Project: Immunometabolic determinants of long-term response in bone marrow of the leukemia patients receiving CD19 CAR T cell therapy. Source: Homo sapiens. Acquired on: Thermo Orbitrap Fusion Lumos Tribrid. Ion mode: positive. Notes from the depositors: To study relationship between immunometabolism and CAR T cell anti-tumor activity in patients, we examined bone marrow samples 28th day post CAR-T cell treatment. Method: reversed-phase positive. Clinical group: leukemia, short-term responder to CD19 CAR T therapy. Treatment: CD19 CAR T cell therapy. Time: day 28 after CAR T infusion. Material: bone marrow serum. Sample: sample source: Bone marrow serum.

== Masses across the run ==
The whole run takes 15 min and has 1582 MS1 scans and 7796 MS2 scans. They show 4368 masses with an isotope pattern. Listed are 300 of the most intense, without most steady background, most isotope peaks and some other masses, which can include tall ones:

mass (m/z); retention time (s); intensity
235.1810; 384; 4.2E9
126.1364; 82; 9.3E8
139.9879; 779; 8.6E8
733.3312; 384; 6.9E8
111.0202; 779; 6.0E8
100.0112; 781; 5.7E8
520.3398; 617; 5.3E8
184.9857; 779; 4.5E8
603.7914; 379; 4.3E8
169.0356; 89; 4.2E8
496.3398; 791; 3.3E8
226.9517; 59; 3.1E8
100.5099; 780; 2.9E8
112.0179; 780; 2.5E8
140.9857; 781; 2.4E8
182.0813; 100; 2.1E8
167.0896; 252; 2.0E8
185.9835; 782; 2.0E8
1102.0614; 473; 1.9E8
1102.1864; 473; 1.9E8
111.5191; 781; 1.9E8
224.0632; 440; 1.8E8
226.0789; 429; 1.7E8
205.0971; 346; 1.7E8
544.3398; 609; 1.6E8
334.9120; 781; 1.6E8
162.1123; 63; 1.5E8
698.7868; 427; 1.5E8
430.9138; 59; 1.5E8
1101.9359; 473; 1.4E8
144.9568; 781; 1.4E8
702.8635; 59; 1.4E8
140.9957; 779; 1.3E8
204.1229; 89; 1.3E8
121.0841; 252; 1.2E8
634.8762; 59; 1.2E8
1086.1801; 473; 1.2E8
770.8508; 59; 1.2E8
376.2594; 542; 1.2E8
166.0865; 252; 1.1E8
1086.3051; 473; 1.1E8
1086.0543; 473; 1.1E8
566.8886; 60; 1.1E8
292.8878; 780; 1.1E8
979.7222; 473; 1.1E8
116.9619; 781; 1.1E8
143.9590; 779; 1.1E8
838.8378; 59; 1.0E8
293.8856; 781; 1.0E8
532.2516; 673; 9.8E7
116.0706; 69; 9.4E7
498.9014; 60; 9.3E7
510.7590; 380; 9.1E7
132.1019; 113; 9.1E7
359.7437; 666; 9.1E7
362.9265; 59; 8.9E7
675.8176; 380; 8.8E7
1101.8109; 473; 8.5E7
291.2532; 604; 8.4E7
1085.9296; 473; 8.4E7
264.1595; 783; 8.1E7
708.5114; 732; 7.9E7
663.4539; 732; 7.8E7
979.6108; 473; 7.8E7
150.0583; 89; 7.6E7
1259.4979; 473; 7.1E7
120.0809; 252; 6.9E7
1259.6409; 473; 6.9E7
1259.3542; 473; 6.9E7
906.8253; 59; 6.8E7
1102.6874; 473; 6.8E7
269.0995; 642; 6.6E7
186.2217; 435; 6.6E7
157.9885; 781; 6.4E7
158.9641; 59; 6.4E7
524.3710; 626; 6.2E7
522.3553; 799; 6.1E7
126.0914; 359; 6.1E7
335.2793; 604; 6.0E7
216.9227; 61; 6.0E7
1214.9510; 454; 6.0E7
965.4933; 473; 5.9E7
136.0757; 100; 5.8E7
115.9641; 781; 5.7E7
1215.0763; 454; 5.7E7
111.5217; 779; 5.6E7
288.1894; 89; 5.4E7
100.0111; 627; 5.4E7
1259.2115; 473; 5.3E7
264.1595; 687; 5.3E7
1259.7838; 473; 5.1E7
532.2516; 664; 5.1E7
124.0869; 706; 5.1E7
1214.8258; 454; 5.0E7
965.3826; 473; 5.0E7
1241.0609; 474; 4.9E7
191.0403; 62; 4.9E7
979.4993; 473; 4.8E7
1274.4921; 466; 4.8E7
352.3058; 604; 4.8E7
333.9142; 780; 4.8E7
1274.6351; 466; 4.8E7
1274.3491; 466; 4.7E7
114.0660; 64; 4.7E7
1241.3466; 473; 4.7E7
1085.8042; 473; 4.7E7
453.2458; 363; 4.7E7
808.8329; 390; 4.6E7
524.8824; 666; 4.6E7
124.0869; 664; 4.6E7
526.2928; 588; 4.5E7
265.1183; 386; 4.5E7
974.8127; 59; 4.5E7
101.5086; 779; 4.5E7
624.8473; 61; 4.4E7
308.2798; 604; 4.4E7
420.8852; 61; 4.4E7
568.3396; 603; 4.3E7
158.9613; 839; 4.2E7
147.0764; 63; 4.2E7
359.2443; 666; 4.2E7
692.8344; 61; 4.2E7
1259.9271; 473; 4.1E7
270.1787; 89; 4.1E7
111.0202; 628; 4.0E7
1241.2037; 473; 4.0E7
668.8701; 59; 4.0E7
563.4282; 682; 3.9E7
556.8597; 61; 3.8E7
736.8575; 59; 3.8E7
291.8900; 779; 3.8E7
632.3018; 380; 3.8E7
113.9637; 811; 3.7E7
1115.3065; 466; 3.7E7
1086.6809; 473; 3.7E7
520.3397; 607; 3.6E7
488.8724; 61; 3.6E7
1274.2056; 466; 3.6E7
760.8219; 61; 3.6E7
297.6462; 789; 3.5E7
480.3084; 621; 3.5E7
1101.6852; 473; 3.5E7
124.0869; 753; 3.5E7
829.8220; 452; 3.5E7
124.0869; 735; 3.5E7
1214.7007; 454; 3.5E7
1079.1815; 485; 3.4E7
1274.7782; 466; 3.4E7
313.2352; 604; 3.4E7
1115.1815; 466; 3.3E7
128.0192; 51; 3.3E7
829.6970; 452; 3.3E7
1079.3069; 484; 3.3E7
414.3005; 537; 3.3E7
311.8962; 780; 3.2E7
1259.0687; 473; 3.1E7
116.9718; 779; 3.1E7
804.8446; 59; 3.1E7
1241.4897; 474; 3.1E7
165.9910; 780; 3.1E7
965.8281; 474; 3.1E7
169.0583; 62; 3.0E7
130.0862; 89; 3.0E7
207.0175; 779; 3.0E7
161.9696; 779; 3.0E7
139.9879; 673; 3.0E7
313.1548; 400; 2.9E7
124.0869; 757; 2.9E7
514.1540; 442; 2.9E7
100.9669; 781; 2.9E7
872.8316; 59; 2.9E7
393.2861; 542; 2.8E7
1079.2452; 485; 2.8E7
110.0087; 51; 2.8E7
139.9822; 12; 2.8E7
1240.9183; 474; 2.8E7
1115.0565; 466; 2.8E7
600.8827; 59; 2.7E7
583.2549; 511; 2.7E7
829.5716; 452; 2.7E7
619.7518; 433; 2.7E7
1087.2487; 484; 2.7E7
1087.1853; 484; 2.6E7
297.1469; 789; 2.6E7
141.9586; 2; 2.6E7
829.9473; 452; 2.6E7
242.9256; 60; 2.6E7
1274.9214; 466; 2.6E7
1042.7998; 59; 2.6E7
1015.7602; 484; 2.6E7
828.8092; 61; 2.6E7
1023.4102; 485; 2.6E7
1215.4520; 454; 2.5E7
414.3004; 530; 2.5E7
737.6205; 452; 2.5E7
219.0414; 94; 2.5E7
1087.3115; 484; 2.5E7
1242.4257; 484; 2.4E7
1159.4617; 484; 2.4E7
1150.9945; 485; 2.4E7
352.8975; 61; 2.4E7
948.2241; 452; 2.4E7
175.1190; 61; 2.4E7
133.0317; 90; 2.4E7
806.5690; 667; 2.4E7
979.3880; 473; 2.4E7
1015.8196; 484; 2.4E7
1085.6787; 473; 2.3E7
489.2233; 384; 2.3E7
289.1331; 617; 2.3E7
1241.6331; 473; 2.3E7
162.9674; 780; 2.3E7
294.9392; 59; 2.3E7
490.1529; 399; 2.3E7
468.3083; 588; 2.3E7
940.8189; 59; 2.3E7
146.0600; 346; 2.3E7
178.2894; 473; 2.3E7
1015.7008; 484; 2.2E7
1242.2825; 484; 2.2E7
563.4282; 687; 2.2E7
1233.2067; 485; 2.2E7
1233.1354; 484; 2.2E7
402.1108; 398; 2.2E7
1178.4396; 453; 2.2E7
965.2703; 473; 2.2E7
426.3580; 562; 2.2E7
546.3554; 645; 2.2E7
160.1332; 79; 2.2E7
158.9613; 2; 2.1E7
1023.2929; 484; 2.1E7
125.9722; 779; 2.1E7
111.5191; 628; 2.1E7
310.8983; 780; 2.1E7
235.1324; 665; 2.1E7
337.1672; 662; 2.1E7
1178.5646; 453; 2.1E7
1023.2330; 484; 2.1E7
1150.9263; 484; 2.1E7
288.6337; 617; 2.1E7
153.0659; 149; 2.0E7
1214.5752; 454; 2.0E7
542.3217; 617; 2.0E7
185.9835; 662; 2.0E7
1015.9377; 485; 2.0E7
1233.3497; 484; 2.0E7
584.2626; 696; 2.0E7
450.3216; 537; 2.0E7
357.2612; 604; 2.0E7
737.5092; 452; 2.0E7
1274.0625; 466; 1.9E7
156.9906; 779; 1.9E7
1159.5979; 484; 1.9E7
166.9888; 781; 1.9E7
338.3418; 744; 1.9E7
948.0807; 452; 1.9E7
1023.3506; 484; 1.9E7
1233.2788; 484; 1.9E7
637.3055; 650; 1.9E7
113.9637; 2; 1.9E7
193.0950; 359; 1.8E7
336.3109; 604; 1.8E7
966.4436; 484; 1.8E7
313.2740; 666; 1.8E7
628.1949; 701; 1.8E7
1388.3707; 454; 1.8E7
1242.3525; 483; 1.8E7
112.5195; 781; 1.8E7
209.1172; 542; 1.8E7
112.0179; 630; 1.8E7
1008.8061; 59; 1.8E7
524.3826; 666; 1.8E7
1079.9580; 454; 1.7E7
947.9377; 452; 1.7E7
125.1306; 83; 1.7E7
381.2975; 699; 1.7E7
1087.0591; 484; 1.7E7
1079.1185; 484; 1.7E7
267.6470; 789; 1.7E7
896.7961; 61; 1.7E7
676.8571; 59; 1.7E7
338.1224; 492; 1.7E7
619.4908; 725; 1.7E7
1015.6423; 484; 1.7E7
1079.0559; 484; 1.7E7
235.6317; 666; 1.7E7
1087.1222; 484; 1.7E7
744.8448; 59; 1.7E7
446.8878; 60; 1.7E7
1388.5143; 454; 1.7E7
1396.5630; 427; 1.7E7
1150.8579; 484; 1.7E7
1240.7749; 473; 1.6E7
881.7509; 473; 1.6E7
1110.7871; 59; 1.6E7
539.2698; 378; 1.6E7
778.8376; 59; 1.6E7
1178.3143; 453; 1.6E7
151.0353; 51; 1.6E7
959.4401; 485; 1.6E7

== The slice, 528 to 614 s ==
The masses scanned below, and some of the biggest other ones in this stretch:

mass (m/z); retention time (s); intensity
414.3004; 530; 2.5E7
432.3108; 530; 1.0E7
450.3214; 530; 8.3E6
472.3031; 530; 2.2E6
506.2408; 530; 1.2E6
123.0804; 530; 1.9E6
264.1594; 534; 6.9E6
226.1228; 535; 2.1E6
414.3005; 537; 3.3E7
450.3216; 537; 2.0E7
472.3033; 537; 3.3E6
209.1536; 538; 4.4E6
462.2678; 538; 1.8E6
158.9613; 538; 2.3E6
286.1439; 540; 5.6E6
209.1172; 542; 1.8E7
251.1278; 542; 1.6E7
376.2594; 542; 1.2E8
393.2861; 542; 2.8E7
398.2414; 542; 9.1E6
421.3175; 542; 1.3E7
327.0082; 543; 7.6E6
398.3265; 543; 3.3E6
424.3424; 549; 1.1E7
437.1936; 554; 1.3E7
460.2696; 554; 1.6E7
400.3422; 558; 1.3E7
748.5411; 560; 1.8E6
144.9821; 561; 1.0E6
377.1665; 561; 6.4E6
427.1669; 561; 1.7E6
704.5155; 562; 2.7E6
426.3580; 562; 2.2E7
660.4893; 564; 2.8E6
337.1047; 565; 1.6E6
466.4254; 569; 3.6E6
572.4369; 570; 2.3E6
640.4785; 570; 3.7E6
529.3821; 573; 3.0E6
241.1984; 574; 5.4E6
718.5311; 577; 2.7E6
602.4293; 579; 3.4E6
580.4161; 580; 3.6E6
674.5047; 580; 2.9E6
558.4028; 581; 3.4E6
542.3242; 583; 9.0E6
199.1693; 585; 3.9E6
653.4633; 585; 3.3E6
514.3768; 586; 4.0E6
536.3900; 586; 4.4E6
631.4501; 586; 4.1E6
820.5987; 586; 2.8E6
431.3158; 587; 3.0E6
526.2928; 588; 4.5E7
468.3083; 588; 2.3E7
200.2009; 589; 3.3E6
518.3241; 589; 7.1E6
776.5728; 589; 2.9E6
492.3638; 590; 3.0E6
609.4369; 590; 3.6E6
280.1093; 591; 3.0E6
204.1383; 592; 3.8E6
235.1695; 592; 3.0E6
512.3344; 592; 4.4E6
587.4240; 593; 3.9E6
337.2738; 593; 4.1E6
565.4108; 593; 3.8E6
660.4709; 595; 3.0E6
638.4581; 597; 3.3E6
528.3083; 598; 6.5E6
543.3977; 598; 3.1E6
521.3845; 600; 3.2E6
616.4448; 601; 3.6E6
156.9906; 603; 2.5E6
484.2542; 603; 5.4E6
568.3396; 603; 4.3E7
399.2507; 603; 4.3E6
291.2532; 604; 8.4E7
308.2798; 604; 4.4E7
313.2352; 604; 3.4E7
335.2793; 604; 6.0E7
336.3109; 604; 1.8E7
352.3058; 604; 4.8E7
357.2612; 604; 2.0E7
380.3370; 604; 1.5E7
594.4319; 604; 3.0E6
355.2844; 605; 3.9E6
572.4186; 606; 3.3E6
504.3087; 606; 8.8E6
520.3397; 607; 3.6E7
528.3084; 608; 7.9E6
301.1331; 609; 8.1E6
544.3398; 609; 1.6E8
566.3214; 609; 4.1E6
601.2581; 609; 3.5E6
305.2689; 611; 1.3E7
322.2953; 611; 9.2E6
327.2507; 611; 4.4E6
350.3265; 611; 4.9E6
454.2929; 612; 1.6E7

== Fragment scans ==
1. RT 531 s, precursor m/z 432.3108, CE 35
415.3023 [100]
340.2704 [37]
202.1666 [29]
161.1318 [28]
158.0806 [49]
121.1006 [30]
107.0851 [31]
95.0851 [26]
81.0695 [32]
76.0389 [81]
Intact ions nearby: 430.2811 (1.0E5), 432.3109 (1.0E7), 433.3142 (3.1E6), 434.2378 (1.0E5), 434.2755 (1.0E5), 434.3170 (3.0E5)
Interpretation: Tentative composition C26H42NO4+. (p = 0.90).
Fragment ions: 161.1318 = C12H17+ | 158.0806 = C7H12NO3+ | 121.1006 = C9H13+ | 107.0851 = C8H11+ | 95.0851 = C7H11+ | 81.0695 = C6H9+ | 76.0389 = C2H6NO2+

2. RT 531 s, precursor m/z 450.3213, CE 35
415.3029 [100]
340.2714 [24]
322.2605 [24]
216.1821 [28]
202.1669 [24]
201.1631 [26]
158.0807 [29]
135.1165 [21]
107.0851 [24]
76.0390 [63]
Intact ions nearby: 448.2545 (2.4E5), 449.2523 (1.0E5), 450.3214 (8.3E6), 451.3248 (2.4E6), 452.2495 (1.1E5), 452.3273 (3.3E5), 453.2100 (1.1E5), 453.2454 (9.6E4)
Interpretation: Composition C26H44NO5+; not identified further. (p = 1.00).
Fragment ions: 201.1631 = C15H21+ | 158.0807 = C7H12NO3+ | 135.1165 = C10H15+ | 107.0851 = C8H11+ | 76.0390 = C2H6NO2+

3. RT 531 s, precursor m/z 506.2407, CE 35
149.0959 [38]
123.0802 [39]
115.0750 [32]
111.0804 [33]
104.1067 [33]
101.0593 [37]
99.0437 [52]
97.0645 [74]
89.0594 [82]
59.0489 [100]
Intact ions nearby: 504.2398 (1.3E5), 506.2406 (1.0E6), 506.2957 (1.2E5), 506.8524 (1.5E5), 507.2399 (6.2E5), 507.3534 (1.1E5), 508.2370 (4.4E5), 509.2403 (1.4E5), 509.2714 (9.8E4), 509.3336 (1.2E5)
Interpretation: Not annotated.

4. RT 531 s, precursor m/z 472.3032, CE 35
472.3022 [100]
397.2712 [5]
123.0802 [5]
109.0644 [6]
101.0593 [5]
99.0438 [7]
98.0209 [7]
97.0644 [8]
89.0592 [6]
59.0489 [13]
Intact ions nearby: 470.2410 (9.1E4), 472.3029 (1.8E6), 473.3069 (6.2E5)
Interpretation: Comes out with scan 2, and the two masses fit one molecule, C26H43NO5, as [M+H]+ there and [M+Na]+ here. So this ion is probably C26H43NNaO5+.
Fragment ions: 472.3022 = precursor | 397.2712 = C24H38NaO3+ loss of C2H5NO2 | 123.0802 = C8H11O+ | 109.0644 = C7H9O+ | 101.0593 = C5H9O2+ | 99.0438 = C5H7O2+ | 98.0209 = C2H5NNaO2+ | 97.0644 = C6H9O+ | 59.0489 = C3H7O+
Chance of each structure for C26H43NO5 [M+Na]+: glycodeoxycholic acid, CC(CCC(=O)NCC(=O)O)C1CCC2C3CCC4CC(O)CCC4(C)C3CC(O)C12C: 0.09 | Glycohyodeoxycholic acid, CC(CCC(=O)NCC(=O)O)C1CCC2C3CC(O)C4CC(O)CCC4(C)C3CCC12C: 0.04 | Glycoursodeoxycholic acid, CC(CCC(=O)NCC(=O)O)C1CCC2C3C(O)CC4CC(O)CCC4(C)C3CCC12C: 0.03 | not listed: 0.84

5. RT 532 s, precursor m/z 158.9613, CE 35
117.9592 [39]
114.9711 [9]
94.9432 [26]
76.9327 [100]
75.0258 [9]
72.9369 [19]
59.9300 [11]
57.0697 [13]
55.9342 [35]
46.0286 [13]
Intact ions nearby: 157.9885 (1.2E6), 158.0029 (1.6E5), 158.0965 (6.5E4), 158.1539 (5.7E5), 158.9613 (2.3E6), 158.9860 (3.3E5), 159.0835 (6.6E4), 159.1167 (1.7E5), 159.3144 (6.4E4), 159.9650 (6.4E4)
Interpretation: Not annotated.

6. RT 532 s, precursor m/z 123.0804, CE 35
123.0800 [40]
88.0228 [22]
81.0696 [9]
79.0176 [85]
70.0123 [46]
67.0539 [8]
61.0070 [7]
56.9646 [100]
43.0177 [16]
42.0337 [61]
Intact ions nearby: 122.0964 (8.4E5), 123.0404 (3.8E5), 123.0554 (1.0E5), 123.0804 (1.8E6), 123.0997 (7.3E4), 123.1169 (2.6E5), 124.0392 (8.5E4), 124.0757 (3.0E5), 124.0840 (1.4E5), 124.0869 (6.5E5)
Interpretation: Ion C8H11O+, likely [M+H]+ of C8H10O; structure open. Some main peaks are unassigned, so the spectrum may be mixed.

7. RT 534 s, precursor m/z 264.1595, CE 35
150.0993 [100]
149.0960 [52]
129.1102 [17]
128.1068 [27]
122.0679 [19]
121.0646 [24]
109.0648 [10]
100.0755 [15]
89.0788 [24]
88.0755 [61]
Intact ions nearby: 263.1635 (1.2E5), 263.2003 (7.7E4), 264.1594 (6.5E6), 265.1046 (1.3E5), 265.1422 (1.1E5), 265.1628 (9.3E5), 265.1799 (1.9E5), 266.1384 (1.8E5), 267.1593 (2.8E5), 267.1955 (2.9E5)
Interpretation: Ion C15H22NO3+, likely [M+H]+ of C15H21NO3; structure open. (p = 0.94).
Fragment ions: 149.0960 = C10H13O+ | 128.1068 = C7H14NO+ | 121.0646 = C8H9O+ | 109.0648 = C7H9O+ | 100.0755 = C5H10NO+ | 88.0755 = C4H10NO+
Chance of each structure for C15H21NO3 [M+H]+: 1-(4-methoxyphenyl)-2-methyl-2-morpholin-4-ylpropan-1-one, COc1ccc(C(=O)C(C)(C)N2CCOCC2)cc1: 0.27 | 1-(3-methoxyphenyl)-2-methyl-2-morpholin-4-ylpropan-1-one, COc1cccc(C(=O)C(C)(C)N2CCOCC2)c1: 0.05 | 2-(4-methoxyphenyl)-2-methyl-1-morpholin-4-ylpropan-1-one, COc1ccc(C(C)(C)C(=O)N2CCOCC2)cc1: 0.04 | not listed: 0.64

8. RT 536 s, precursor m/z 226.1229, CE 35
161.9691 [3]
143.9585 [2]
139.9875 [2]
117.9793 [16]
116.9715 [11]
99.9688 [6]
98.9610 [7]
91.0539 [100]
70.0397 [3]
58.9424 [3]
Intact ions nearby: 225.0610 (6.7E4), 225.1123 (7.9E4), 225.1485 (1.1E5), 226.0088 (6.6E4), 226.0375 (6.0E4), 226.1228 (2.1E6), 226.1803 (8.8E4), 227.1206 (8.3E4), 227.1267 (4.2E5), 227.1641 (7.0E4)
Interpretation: Composition C15H16NO+; not identified further. (p = 0.93).
Fragment ions: 91.0539 = C7H7+

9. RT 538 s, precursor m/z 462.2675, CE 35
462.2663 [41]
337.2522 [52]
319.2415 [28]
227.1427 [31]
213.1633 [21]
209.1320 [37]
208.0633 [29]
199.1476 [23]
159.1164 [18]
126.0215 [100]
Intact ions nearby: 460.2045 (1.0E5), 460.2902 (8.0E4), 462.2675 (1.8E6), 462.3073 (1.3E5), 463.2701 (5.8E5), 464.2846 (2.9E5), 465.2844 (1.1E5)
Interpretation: Tentative composition C26H40NO4S+. (p = 0.64).
Fragment ions: 462.2663 = precursor | 337.2522 = C24H33O+ | 319.2415 = C24H31+ | 227.1427 = C16H19O+ | 213.1633 = C16H21+ | 209.1320 = C16H17+ | 208.0633 = C7H14NO4S+ | 199.1476 = C15H19+ | 159.1164 = C12H15+ | 126.0215 = C2H8NO3S+

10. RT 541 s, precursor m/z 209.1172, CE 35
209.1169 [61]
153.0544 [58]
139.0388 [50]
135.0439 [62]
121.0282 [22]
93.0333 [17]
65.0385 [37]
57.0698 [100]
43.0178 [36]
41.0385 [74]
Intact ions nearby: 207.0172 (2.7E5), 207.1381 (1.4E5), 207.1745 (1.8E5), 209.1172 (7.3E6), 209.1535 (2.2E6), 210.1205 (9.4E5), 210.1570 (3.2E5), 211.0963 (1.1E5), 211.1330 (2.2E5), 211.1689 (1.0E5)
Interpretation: Composition C12H17O3+; not identified further. (p = 0.99).
Fragment ions: 209.1169 = precursor | 153.0544 = C8H9O3+ loss of C4H8 | 139.0388 = C7H7O3+ loss of C5H10 | 135.0439 = C8H7O2+ loss of C4H10O | 121.0282 = C7H5O2+ loss of C5H12O | 93.0333 = C6H5O+ | 65.0385 = C5H5+ | 57.0698 = C4H9+ | 43.0178 = C2H3O+ | 41.0385 = C3H5+

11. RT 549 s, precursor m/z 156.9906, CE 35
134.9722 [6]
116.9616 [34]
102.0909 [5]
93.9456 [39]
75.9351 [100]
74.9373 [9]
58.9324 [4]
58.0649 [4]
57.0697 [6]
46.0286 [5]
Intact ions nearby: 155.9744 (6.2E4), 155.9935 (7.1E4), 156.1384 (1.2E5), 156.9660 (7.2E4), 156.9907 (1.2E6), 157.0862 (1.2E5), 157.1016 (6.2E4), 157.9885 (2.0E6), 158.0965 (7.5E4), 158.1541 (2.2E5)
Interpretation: Likely inorganic or metal-containing ion. (p = 0.80)

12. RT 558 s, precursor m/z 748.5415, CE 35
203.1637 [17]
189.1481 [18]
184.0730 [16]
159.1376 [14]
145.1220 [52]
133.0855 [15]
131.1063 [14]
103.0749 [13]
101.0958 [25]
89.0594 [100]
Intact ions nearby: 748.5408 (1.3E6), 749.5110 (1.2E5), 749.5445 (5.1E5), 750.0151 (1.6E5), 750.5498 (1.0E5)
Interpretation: Ion C36H78NO14+, likely [M+NH4]+ of C36H74O14; structure open. (p = 0.80).
Fragment ions: 203.1637 = C11H23O3+ | 189.1481 = C10H21O3+ | 159.1376 = C9H19O2+ | 145.1220 = C8H17O2+ | 133.0855 = C6H13O3+ | 131.1063 = C7H15O2+ | 103.0749 = C5H11O2+ | 101.0958 = C6H13O+ | 89.0594 = C4H9O2+

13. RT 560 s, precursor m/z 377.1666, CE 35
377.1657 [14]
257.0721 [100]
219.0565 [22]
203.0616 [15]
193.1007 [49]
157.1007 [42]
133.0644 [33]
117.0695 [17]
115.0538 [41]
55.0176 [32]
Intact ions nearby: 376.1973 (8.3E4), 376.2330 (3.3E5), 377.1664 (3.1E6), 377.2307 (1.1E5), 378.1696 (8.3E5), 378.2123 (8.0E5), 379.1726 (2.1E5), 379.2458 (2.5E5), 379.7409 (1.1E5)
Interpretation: Tentative composition C24H26O2P+.

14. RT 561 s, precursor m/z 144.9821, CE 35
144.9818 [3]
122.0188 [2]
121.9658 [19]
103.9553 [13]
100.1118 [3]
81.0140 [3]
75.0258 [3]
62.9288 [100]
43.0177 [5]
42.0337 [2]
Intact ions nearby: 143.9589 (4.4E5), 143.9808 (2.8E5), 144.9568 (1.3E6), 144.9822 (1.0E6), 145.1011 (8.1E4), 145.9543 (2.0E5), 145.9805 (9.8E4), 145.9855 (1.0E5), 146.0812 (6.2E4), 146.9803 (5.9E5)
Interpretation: Likely inorganic or metal-containing ion. (p = 0.80) The spectrum may be mixed.

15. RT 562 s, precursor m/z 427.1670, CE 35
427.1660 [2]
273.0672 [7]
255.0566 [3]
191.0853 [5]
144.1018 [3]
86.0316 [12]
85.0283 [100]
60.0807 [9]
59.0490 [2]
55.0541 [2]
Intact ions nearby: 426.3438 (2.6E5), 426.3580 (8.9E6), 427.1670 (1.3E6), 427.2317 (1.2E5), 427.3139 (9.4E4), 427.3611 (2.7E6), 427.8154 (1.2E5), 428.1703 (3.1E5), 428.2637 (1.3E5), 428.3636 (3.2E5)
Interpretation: Formula candidates: C14H27N4O11+ 0.39. The spectrum may be mixed.

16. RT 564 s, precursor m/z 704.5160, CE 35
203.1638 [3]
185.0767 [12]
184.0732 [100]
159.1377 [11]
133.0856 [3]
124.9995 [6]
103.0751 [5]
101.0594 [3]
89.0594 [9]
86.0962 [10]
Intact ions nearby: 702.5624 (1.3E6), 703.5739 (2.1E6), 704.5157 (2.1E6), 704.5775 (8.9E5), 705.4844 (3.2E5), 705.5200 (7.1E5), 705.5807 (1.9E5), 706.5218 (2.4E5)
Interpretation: No annotation.

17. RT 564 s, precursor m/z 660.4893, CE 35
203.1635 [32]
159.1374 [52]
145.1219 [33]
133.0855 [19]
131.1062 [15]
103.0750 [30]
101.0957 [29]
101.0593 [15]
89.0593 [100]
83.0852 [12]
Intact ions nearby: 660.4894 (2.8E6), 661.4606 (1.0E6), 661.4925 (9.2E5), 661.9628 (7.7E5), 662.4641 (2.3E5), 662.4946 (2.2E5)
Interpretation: [M+NH4]+ of C32H66O12; a weak lead is CCCCCCCCOCCCCOCCOCCOCCOCCOCCOCCOCCOCCOCCOCCO or something close to it. (p = 0.51).
Fragment ions: 203.1635 = C11H23O3+ | 159.1374 = C9H19O2+ | 145.1219 = C8H17O2+ | 133.0855 = C6H13O3+ | 131.1062 = C7H15O2+ | 103.0750 = C5H11O2+ | 101.0957 = C6H13O+ | 101.0593 = C5H9O2+ | 89.0593 = C4H9O2+ | 83.0852 = C6H11+

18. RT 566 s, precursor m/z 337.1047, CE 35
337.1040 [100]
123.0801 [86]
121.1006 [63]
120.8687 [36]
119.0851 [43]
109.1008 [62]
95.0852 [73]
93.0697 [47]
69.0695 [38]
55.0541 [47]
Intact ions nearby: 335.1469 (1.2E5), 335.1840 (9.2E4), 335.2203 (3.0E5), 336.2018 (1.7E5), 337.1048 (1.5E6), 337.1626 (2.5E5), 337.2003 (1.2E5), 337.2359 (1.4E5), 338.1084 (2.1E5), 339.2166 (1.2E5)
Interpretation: Tentative composition C18H18NaO5+. The call may need more than this one scan. (p = 0.62).
Fragment ions: 337.1040 = precursor | 123.0801 = C8H11O+ | 121.1006 = C9H13+ | 119.0851 = C9H11+ | 109.1008 = C8H13+ | 95.0852 = C7H11+ | 93.0697 = C7H9+ | 69.0695 = C5H9+ | 55.0541 = C4H7+

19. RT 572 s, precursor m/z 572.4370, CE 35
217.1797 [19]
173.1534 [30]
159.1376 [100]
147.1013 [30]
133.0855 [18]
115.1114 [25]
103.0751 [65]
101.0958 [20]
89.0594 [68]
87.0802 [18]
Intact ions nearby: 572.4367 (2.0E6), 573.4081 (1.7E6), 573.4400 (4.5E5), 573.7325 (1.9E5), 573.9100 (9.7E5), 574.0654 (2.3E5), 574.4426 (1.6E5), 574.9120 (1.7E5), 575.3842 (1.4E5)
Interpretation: Ion C28H62NO10+, likely [M+NH4]+ of C28H58O10; structure open. (p = 0.79). Likely class: Organooxygen compounds.
Fragment ions: 217.1797 = C12H25O3+ | 173.1534 = C10H21O2+ | 159.1376 = C9H19O2+ | 147.1013 = C7H15O3+ | 133.0855 = C6H13O3+ | 115.1114 = C7H15O+ | 103.0751 = C5H11O2+ | 101.0958 = C6H13O+ | 89.0594 = C4H9O2+ | 87.0802 = C5H11O+

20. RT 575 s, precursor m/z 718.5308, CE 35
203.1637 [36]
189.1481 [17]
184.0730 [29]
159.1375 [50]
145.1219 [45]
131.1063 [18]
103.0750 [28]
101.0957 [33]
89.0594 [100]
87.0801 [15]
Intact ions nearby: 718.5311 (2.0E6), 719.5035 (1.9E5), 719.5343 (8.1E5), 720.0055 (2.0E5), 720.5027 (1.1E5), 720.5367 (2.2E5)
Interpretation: [M+NH4]+ of C35H72O13; a weak lead is CCCCCCCCCCCOCCOCCOCCOCCOCCOCCOCCOCCOCCOCCOCCOCCO or something close to it. (p = 0.51).
Fragment ions: 203.1637 = C11H23O3+ | 189.1481 = C10H21O3+ | 159.1375 = C9H19O2+ | 145.1219 = C8H17O2+ | 131.1063 = C7H15O2+ | 103.0750 = C5H11O2+ | 101.0957 = C6H13O+ | 89.0594 = C4H9O2+ | 87.0801 = C5H11O+

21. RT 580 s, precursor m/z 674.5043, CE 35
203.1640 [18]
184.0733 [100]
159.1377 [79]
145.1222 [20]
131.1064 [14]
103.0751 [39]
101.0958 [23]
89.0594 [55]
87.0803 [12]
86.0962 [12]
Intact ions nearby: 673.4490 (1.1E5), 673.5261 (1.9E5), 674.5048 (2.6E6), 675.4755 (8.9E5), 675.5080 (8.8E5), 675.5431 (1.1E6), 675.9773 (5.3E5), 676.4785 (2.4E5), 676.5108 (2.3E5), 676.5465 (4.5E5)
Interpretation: Unknown.

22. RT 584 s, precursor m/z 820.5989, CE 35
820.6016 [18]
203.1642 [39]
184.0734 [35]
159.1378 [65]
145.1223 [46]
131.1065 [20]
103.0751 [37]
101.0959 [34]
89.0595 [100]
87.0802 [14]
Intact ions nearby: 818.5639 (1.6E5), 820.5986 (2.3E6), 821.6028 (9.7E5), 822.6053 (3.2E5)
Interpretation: No confident match or formula.

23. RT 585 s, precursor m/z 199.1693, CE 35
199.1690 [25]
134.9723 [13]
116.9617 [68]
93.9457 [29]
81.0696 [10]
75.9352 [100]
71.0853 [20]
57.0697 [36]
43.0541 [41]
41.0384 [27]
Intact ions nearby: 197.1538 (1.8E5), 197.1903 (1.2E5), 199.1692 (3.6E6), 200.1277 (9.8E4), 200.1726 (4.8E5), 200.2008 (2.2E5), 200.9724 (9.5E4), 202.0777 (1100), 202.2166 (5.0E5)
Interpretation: Composition C12H23O2+; not identified further. Some main peaks are unassigned, so the spectrum may be mixed.

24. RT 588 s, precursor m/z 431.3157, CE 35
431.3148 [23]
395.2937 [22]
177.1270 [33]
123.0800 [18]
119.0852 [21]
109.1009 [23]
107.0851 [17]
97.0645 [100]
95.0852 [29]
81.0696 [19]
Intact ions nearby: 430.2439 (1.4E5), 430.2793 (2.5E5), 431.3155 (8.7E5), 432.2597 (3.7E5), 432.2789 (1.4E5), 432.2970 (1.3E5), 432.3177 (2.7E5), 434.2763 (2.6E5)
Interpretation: Neutral losses: 2 H2O to 395.2937.

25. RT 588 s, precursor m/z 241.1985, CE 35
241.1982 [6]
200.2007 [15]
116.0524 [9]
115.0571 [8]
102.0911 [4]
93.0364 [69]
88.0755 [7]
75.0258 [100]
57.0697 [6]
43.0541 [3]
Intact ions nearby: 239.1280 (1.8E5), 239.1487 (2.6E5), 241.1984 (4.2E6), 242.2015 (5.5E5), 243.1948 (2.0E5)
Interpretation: No confident match or formula.

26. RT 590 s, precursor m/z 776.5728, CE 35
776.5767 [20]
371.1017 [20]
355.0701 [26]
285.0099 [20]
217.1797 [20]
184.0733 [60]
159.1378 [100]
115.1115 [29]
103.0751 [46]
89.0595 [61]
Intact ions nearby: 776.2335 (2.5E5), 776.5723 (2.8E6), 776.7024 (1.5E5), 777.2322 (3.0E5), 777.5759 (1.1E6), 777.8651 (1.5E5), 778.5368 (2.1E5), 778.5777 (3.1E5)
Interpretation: No confident match or formula.

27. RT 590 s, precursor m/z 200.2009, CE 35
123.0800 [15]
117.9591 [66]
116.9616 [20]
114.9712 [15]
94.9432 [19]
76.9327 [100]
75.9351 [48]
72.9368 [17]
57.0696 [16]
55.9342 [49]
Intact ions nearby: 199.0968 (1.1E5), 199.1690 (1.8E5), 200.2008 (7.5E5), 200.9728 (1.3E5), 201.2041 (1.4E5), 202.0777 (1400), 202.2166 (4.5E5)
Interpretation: Ion C12H26NO+, likely [M+H]+ of C12H25NO; structure open. Some main peaks are unassigned, so the spectrum may be mixed.

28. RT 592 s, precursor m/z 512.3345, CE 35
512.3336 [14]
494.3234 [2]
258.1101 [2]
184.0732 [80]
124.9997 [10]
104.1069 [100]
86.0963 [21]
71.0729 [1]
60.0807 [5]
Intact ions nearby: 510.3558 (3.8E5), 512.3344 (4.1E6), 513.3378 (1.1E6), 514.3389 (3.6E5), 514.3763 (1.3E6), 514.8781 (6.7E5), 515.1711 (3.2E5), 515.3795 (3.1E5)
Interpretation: A weak lead: LPC 16:0;O, C24H50NO8P, [M+H]+. (p = 0.99).
Fragment ions: 512.3336 = precursor | 184.0732 = C5H15NO4P+ | 124.9997 = C2H6O4P+ | 104.1069 = C5H14NO+ | 86.0963 = C5H12N+ | 60.0807 = C3H10N+

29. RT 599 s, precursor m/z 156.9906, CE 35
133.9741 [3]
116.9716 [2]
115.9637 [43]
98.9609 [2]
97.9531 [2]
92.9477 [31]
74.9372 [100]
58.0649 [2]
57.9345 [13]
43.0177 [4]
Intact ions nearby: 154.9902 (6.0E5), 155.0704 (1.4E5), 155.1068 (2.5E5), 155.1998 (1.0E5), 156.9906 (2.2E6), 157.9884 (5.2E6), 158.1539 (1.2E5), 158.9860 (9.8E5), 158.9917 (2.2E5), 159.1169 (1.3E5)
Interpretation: Likely inorganic or metal-containing ion. (p = 0.80)

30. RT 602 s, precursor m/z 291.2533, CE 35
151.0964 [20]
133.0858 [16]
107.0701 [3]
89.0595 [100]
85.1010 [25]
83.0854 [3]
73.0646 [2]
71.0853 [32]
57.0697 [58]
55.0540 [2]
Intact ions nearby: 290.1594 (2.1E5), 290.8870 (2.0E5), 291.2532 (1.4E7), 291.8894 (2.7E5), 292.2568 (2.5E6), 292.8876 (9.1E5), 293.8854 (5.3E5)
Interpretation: [M+H]+ of C16H34O4; a weak lead is 2-[2-(2-decoxyethoxy)ethoxy]ethanol, CCCCCCCCCCOCCOCCOCCO or something close to it. (p = 0.52).
Fragment ions: 151.0964 = C6H15O4+ | 85.1010 = C6H13+ | 71.0853 = C5H11+ | 57.0697 = C4H9+
Chance of each structure for C16H34O4 [M+H]+: 2-[2-(2-decoxyethoxy)ethoxy]ethanol, CCCCCCCCCCOCCOCCOCCO: 0.46 | 2-[2-(2-decan-2-yloxyethoxy)ethoxy]ethanol, CCCCCCCCC(C)OCCOCCOCCO: 0.04 | not listed: 0.50

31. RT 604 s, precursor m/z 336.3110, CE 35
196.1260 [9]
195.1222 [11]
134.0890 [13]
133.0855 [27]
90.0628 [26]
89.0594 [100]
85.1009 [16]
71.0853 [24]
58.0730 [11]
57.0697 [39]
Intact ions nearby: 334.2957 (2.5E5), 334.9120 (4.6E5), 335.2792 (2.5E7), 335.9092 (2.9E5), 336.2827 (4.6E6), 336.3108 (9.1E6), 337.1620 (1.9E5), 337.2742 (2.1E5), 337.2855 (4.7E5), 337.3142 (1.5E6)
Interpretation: Likely Triethylene Glycol Monododecyl Ether, CCCCCCCCCCCCOCCOCCOCCO or a close isomer (C18H38O4, [M+NH4]+). (p = 0.74).
Fragment ions: 85.1009 = C6H13+ | 71.0853 = C5H11+ | 57.0697 = C4H9+

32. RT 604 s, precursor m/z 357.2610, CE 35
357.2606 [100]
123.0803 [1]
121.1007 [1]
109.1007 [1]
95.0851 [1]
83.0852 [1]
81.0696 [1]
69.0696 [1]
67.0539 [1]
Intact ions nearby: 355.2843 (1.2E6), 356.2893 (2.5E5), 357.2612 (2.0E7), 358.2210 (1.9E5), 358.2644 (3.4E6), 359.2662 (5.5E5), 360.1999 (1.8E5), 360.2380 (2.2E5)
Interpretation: [M+Na]+ of C18H38O5; a weak lead is 2-[2-[2-(2-decoxyethoxy)ethoxy]ethoxy]ethanol, CCCCCCCCCCOCCOCCOCCOCCO or something close to it. (p = 0.56). Likely class: Organooxygen compounds. This ion alone may not settle the call.
Fragment ions: 357.2606 = precursor | 123.0803 = C8H11O+ | 121.1007 = C9H13+ | 109.1007 = C8H13+ | 95.0851 = C7H11+ | 83.0852 = C6H11+ | 81.0696 = C6H9+ | 69.0696 = C5H9+ | 67.0539 = C5H7+

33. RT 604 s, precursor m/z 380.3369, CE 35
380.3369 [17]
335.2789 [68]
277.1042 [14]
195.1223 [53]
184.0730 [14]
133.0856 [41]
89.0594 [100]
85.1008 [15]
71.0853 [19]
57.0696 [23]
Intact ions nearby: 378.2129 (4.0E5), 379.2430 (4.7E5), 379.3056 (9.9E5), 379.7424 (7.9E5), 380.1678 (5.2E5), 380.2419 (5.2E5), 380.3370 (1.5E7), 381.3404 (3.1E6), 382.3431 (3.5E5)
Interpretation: Likely 3,6,9,12-Tetraoxatetracosan-1-ol, CCCCCCCCCCCCOCCOCCOCCOCCO or a close isomer (C20H42O5, [M+NH4]+). (p = 0.76).
Fragment ions: 380.3369 = precursor | 335.2789 = C18H39O5+ loss of C2H7N | 195.1223 = C8H19O5+ | 85.1008 = C6H13+ | 71.0853 = C5H11+ | 57.0696 = C4H9+

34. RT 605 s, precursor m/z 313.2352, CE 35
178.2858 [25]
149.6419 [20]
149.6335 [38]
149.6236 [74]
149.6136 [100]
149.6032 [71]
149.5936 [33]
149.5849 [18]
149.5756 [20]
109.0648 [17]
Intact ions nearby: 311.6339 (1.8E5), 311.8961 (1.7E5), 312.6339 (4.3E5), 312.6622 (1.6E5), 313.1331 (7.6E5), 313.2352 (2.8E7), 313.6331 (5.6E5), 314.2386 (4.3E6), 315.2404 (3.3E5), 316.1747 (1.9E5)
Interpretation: Appears at about the same time as scan 30, and the two masses fit one molecule, C16H34O4, as [M+H]+ there and [M+Na]+ here. The ion is then C16H34NaO4+.

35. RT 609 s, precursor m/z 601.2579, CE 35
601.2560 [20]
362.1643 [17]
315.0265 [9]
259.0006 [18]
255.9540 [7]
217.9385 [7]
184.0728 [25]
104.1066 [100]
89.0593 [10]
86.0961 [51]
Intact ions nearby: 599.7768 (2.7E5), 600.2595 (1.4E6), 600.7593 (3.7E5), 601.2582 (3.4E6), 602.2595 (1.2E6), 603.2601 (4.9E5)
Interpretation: Formula candidates: C31H41N2O8S+ 0.24.

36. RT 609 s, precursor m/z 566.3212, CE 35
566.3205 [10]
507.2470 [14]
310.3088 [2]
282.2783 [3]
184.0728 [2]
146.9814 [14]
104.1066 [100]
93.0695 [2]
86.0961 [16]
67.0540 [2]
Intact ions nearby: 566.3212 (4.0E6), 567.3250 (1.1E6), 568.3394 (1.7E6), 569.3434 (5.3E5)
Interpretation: A weak lead: LPC 20:4, C28H50NO7P, [M+Na]+. (p = 0.54).
Fragment ions: 566.3205 = precursor | 507.2470 = C25H41NaO7P+ loss of C3H9N | 146.9814 = C2H5NaO4P+ | 104.1066 = C5H14NO+ | 86.0961 = C5H12N+

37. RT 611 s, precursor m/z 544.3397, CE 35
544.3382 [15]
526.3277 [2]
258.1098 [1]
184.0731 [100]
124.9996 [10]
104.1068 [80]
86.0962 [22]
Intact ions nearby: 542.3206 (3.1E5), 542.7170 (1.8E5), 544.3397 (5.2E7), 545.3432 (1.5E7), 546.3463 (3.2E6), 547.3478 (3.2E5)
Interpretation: Comes out with scan 36, and the two masses fit one molecule, C28H50NO7P, as [M+Na]+ there and [M+H]+ here. lysophosphatidylcholine; LPC 20:4; C28H50NO7P; [M+H]+. The chain is known only by its carbons and double bonds.
Fragment ions: 544.3382 = precursor | 184.0731 = C5H15NO4P+ | 124.9996 = C2H6O4P+ | 104.1068 = C5H14NO+ | 86.0962 = C5H12N+

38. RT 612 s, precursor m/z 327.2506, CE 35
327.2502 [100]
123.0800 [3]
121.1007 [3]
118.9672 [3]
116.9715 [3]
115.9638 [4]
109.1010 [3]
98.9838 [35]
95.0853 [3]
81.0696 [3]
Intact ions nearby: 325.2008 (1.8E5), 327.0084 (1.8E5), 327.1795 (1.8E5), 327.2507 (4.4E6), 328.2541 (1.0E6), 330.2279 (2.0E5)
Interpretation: Composition C17H36NaO4+; not identified further. This ion alone may not settle the call.

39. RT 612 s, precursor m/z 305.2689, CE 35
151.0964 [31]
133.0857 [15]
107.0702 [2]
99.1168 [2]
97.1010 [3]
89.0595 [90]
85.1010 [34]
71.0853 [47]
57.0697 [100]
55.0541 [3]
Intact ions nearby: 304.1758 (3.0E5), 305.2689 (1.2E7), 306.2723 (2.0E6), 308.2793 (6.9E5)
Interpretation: Appears at about the same time as scan 38, and together they fit one molecule, C17H36O4, as [M+Na]+ there and [M+H]+ here. [M+H]+ of C17H36O4; a weak lead is 2-[2-(2-undecoxyethoxy)ethoxy]ethanol, CCCCCCCCCCCOCCOCCOCCO or something close to it. (p = 0.52).
Fragment ions: 151.0964 = C6H15O4+ | 85.1010 = C6H13+ | 71.0853 = C5H11+ | 57.0697 = C4H9+
Chance of each structure for C17H36O4 [M+H]+: 2-[2-(2-undecoxyethoxy)ethoxy]ethanol, CCCCCCCCCCCOCCOCCOCCO: 0.43 | 2-[2-[2-(2-methyldecoxy)ethoxy]ethoxy]ethanol, CCCCCCCCC(C)COCCOCCOCCO: 0.04 | not listed: 0.53

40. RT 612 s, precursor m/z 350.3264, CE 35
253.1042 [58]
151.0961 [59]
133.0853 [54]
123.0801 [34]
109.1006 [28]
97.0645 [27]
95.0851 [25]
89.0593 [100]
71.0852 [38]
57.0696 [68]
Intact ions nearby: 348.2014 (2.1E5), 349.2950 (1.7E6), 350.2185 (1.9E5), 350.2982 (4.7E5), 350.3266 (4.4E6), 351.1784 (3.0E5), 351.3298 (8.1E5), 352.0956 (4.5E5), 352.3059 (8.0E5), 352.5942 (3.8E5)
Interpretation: [M+NH4]+ of C19H40O4; a weak lead is 2-[2-(2-tridecoxyethoxy)ethoxy]ethanol, CCCCCCCCCCCCCOCCOCCOCCO or something close to it. This scan alone may not settle the call. (p = 0.51).
Fragment ions: 151.0961 = C6H15O4+ | 123.0801 = C8H11O+ | 109.1006 = C8H13+ | 97.0645 = C6H9O+ | 95.0851 = C7H11+ | 71.0852 = C5H11+ | 57.0696 = C4H9+
Chance of each structure for C19H40O4 [M+NH4]+: 2-[2-(2-tridecoxyethoxy)ethoxy]ethanol, CCCCCCCCCCCCCOCCOCCOCCO: 0.35 | 2-[2-[2-(11-methyldodecoxy)ethoxy]ethoxy]ethanol, CC(C)CCCCCCCCCCOCCOCCOCCO: 0.03 | not listed: 0.62

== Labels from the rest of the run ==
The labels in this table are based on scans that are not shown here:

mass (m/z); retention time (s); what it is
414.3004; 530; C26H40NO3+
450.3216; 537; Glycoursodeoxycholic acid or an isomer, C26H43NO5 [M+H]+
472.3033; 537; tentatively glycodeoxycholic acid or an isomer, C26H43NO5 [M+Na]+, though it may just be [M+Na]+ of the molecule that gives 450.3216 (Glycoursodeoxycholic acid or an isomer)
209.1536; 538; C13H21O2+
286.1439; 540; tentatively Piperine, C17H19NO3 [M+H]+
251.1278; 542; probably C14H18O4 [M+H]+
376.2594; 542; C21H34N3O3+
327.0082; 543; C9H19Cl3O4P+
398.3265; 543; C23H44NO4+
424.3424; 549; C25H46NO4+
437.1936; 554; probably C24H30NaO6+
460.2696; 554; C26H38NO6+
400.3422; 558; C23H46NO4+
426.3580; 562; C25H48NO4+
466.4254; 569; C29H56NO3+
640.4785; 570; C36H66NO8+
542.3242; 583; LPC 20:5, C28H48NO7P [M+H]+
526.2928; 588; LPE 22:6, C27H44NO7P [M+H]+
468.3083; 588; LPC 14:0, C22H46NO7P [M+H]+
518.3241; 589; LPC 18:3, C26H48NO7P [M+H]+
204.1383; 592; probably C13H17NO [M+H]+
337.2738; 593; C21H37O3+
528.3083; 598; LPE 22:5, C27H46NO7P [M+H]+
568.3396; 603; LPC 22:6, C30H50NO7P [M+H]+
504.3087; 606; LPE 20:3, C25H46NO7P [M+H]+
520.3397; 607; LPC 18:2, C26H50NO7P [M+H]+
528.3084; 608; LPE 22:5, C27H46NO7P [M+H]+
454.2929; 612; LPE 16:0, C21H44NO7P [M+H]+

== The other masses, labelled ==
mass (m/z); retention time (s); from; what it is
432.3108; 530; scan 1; tentatively C26H42NO4+
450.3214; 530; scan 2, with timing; probably [M+H]+ of the molecule that gives 472.3031 (C26H43NO5)
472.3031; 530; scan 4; probably C26H43NO5 [M+Na]+
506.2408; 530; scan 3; unknown
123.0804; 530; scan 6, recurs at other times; probably C8H10O [M+H]+ (the spectrum may be mixed) (perhaps background, or a peak's tail)
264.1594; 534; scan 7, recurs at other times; probably C15H21NO3 [M+H]+ (perhaps background, or a peak's tail)
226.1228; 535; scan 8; C15H16NO+
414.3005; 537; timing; probably [M+H-2H2O]+ of the molecule that gives 450.3216 (Glycoursodeoxycholic acid or an isomer)
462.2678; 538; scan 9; tentatively C26H40NO4S+
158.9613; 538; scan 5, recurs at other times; unknown (perhaps background, or a peak's tail)
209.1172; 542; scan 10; C12H17O3+
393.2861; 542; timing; probably [M+NH4]+ of the molecule that gives 376.2594 (C21H33N3O3)
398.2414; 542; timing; probably [M+Na]+ of the molecule that gives 376.2594 (C21H33N3O3)
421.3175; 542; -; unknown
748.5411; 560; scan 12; probably C36H74O14 [M+NH4]+
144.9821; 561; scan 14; probably an inorganic or metal-containing ion
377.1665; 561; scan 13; tentatively C24H26O2P+
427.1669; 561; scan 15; unknown
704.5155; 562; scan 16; unknown
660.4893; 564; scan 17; tentatively CCCCCCCCOCCCCOCCOCCOCCOCCOCCOCCOCCOCCOCCOCCO or an isomer, C32H66O12 [M+NH4]+, usually a lab contaminant
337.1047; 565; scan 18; tentatively C18H18NaO5+
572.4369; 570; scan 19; probably C28H58O10 [M+NH4]+
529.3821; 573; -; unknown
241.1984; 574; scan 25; unknown
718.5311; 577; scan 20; tentatively CCCCCCCCCCCOCCOCCOCCOCCOCCOCCOCCOCCOCCOCCOCCOCCO or an isomer, C35H72O13 [M+NH4]+, usually a lab contaminant
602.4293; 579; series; likely a PEG-type polymer or detergent, in a series with steps of C2H4O
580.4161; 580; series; likely a PEG-type polymer or detergent, in a series with steps of C2H4O
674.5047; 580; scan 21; unknown
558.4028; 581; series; likely a PEG-type polymer or detergent, in a series with steps of C2H4O
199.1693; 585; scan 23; probably C12H23O2+ (the spectrum may be mixed)
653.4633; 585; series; likely a PEG-type polymer or detergent, in a series with steps of C2H4O
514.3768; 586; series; likely a PEG-type polymer or detergent, in a series with steps of C2H4O
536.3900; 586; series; likely a PEG-type polymer or detergent, in a series with steps of C2H4O
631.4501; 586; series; likely a PEG-type polymer or detergent, in a series with steps of C2H4O
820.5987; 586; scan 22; unknown
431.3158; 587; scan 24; unknown
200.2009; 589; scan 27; probably C12H25NO [M+H]+ (the spectrum may be mixed)
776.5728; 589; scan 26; unknown
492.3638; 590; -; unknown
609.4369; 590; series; likely a PEG-type polymer or detergent, in a series with steps of C2H4O
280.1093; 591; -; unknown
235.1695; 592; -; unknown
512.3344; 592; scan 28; tentatively LPC 16:0;O, C24H50NO8P [M+H]+
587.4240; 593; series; likely a PEG-type polymer or detergent, in a series with steps of C2H4O
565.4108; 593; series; likely a PEG-type polymer or detergent, in a series with steps of C2H4O
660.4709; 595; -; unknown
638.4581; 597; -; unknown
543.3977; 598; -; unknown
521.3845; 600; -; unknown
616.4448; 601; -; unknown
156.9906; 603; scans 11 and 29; probably an inorganic or metal-containing ion
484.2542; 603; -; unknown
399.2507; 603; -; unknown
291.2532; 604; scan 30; tentatively 2-[2-(2-decoxyethoxy)ethoxy]ethanol or an isomer, C16H34O4 [M+H]+, usually a lab contaminant
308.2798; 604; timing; probably [M+NH4]+ of the molecule that gives 291.2532 (tentatively 2-[2-(2-decoxyethoxy)ethoxy]ethanol or an isomer), usually a lab contaminant
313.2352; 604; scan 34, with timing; probably [M+Na]+ of the molecule that gives 291.2532 (tentatively 2-[2-(2-decoxyethoxy)ethoxy]ethanol or an isomer), usually a lab contaminant
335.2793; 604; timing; probably [M+H]+ of the molecule that gives 357.2612 (C18H38O5), usually a lab contaminant
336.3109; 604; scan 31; likely Triethylene Glycol Monododecyl Ether or an isomer, C18H38O4 [M+NH4]+, usually a lab contaminant
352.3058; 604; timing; probably [M+NH4]+ of the molecule that gives 357.2612 (C18H38O5), usually a lab contaminant
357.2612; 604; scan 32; tentatively 2-[2-[2-(2-decoxyethoxy)ethoxy]ethoxy]ethanol or an isomer, C18H38O5 [M+Na]+, usually a lab contaminant
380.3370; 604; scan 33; likely 3,6,9,12-Tetraoxatetracosan-1-ol or an isomer, C20H42O5 [M+NH4]+, usually a lab contaminant
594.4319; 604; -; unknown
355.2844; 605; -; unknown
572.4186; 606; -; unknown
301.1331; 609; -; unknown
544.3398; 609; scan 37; LPC 20:4, C28H50NO7P [M+H]+
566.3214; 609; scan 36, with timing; probably [M+Na]+ of the molecule that gives 544.3398 (LPC 20:4)
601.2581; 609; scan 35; unknown
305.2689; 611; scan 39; tentatively 2-[2-(2-undecoxyethoxy)ethoxy]ethanol or an isomer, C17H36O4 [M+H]+, usually a lab contaminant
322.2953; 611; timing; probably [M+NH4]+ of the molecule that gives 305.2689 (tentatively 2-[2-(2-undecoxyethoxy)ethoxy]ethanol or an isomer), usually a lab contaminant
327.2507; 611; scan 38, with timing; probably [M+Na]+ of the molecule that gives 305.2689 (tentatively 2-[2-(2-undecoxyethoxy)ethoxy]ethanol or an isomer), usually a lab contaminant
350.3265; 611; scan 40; tentatively 2-[2-(2-tridecoxyethoxy)ethoxy]ethanol or an isomer, C19H40O4 [M+NH4]+, usually a lab contaminant

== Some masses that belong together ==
- At 530 s, 2 masses probably come from one molecule, C26H43NO5: 472.3031 [M+Na]+ and 450.3214 [M+H]+.
- At 537 s, 2 masses probably come from one molecule, Glycoursodeoxycholic acid or an isomer (C26H43NO5): 450.3216 [M+H]+ and 414.3005 [M+H-2H2O]+.
- At 542 s, 3 masses probably come from one molecule, C21H33N3O3: 376.2594 [M+H]+, 398.2414 [M+Na]+ and 393.2861 [M+NH4]+.
- At 604 s, 3 masses probably come from one molecule, tentatively 2-[2-(2-decoxyethoxy)ethoxy]ethanol or an isomer (C16H34O4), usually a lab contaminant: 291.2532 [M+H]+, 313.2352 [M+Na]+ and 308.2798 [M+NH4]+.
- At 604 s, 3 masses probably come from one molecule, tentatively 2-[2-[2-(2-decoxyethoxy)ethoxy]ethoxy]ethanol or an isomer (C18H38O5), usually a lab contaminant: 357.2612 [M+Na]+, 335.2793 [M+H]+ and 352.3058 [M+NH4]+.
- At 609 s, 2 masses probably come from one molecule, LPC 20:4 (C28H50NO7P): 544.3398 [M+H]+ and 566.3214 [M+Na]+.
- At 611 s, 3 masses probably come from one molecule, tentatively 2-[2-(2-undecoxyethoxy)ethoxy]ethanol or an isomer (C17H36O4), usually a lab contaminant: 305.2689 [M+H]+, 327.2507 [M+Na]+ and 322.2953 [M+NH4]+.